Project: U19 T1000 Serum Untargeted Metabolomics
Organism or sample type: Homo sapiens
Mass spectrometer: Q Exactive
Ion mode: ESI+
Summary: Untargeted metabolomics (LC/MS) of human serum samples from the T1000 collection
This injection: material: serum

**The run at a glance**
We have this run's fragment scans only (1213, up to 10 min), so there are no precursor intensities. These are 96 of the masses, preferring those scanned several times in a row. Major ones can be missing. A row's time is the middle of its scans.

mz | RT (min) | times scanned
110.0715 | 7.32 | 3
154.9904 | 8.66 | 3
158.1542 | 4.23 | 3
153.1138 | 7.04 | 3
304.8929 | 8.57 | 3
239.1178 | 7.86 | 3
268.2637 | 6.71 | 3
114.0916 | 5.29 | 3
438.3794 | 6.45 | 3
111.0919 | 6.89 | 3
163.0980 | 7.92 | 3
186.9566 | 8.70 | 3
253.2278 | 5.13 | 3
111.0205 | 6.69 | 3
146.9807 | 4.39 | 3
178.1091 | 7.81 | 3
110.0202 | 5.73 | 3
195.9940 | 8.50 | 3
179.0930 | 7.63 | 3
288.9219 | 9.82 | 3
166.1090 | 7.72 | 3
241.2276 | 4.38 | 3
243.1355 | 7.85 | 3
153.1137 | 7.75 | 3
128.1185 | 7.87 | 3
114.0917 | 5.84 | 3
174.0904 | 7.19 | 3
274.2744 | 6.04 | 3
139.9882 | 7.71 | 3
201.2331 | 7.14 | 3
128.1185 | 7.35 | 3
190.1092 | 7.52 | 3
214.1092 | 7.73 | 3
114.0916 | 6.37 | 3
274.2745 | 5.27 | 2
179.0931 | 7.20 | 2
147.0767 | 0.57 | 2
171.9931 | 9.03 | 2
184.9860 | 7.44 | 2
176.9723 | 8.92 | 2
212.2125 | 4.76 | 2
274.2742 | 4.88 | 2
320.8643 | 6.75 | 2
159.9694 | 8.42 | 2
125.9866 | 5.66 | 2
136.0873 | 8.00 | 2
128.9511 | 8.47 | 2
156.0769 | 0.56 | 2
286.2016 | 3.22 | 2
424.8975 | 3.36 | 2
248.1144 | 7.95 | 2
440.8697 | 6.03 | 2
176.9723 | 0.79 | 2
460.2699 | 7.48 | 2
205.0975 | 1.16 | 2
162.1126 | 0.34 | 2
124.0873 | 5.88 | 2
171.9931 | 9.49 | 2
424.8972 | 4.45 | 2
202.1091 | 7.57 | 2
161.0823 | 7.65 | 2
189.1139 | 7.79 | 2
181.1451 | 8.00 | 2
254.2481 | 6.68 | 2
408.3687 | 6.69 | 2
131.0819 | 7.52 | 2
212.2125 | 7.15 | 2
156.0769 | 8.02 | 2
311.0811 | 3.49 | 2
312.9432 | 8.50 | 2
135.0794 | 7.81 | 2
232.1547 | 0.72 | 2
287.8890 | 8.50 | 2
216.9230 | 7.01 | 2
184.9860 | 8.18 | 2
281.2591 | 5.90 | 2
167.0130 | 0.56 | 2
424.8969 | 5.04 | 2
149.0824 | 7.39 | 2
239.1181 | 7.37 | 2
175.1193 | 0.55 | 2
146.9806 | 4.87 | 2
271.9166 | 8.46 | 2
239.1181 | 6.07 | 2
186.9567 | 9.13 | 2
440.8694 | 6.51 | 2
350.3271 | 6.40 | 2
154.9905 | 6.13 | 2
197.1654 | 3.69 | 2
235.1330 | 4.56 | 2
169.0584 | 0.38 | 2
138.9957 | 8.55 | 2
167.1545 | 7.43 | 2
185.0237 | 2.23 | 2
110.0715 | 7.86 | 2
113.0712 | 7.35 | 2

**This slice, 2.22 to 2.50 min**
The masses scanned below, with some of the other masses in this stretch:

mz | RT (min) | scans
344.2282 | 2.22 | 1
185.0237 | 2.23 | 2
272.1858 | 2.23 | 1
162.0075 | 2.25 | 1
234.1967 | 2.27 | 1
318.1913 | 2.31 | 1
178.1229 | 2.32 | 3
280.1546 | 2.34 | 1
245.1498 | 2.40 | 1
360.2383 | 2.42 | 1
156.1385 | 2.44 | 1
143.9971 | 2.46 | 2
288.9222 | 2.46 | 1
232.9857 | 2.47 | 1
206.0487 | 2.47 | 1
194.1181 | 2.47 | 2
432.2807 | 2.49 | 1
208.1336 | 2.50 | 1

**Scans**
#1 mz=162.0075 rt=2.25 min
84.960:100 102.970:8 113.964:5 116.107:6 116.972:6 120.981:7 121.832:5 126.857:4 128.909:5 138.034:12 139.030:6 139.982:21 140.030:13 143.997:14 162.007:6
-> Likely inorganic or metal-containing ion.

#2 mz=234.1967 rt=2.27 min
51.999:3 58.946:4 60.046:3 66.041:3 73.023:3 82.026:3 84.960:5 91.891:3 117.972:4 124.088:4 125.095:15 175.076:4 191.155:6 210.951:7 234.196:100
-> Best ion formula, uncertain: C14H24N3+. This scan alone may not settle the call.

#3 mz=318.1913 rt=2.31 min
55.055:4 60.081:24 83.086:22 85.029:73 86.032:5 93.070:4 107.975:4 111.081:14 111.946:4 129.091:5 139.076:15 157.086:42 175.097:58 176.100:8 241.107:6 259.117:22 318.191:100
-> A weak lead: CAR 8:1;O2, C15H27NO6, [M+H]+.
Peak formulas, by exact mass:
318.191 precursor
241.107 C12H17O5+
175.097 C8H15O4+
157.086 C8H13O3+
139.076 C8H11O2+
129.091 C7H13O2+
111.081 C7H11O+
93.070 C7H9+
85.029 C4H5O2+
83.086 C6H11+
60.081 C3H10N+
55.055 C4H7+

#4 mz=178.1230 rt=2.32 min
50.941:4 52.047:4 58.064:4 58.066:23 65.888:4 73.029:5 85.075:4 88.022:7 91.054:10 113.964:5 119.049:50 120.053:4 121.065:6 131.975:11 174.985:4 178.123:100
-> Ion formula C11H16NO+; adduct and structure open. This scan alone may not settle the call.
Peak formulas, by exact mass:
178.123 precursor
121.065 C8H9O+ loss of C3H7N
119.049 C8H7O+ loss of C3H9N
91.054 C7H7+ loss of C4H9NO
58.066 C3H8N+
58.064 C3H8N+

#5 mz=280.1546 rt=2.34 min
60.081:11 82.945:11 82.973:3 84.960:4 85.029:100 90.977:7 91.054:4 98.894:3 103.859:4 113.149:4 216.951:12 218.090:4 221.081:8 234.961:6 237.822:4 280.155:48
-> Ion formula C15H22NO4+; adduct and structure open. This scan alone may not settle the call.
Peak formulas, by exact mass:
280.155 precursor
221.081 C12H13O4+ loss of C3H9N
91.054 C7H7+
85.029 C4H5O2+
60.081 C3H10N+

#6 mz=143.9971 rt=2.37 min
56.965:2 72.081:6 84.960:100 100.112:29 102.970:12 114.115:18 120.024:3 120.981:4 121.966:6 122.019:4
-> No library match. No formula scored well.

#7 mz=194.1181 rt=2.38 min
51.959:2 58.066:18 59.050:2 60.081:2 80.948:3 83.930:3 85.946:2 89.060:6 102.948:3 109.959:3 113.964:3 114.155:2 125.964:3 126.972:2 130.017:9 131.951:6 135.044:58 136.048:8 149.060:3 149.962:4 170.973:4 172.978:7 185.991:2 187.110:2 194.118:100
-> Best ion formula, uncertain: C11H16NO2+.
Peak formulas, by exact mass:
194.118 precursor
149.060 C9H9O2+ loss of C2H7N
135.044 C8H7O2+ loss of C3H9N
60.081 C3H10N+
58.066 C3H8N+
Candidates for C11H16NO2 [M]+, with the chance of each:
(3-carboxyphenyl)methyl-trimethylazanium, C[N+](C)(C)Cc1cccc(C(=O)O)c1 0.40
(4-carboxyphenyl)methyl-trimethylazanium, C[N+](C)(C)Cc1ccc(C(=O)O)cc1 0.05
other 0.55

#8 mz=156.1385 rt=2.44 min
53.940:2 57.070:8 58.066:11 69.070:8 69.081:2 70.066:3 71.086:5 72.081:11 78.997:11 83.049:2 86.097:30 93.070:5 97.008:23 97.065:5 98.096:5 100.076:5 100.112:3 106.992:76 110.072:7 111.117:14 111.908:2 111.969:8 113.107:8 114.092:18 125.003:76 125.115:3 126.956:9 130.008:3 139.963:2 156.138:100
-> Best ion formula, uncertain: C9H18NO+. Some main peaks are unassigned, so the spectrum may be mixed.

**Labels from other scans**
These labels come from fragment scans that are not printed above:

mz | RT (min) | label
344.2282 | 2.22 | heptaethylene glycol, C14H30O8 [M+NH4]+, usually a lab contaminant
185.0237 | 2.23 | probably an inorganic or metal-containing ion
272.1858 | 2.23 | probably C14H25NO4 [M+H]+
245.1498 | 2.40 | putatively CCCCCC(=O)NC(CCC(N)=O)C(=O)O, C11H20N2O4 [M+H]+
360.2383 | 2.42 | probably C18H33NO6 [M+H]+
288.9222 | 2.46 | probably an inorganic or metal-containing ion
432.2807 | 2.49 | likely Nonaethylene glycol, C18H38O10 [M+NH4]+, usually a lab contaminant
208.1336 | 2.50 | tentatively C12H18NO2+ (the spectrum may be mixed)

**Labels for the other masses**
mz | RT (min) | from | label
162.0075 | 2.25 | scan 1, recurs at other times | probably an inorganic or metal-containing ion (perhaps background, or a peak's tail)
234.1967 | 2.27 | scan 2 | tentatively C14H24N3+
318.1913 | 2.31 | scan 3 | tentatively CAR 8:1;O2, C15H27NO6 [M+H]+
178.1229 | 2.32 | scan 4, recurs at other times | probably C11H16NO+ (perhaps background, or a peak's tail)
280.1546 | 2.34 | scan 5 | probably C15H22NO4+
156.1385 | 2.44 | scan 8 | tentatively C9H18NO+ (the spectrum may be mixed)
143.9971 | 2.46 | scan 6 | unassigned
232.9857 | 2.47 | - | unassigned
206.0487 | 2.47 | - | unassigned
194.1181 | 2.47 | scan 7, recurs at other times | tentatively C11H16NO2+ (perhaps background, or a peak's tail)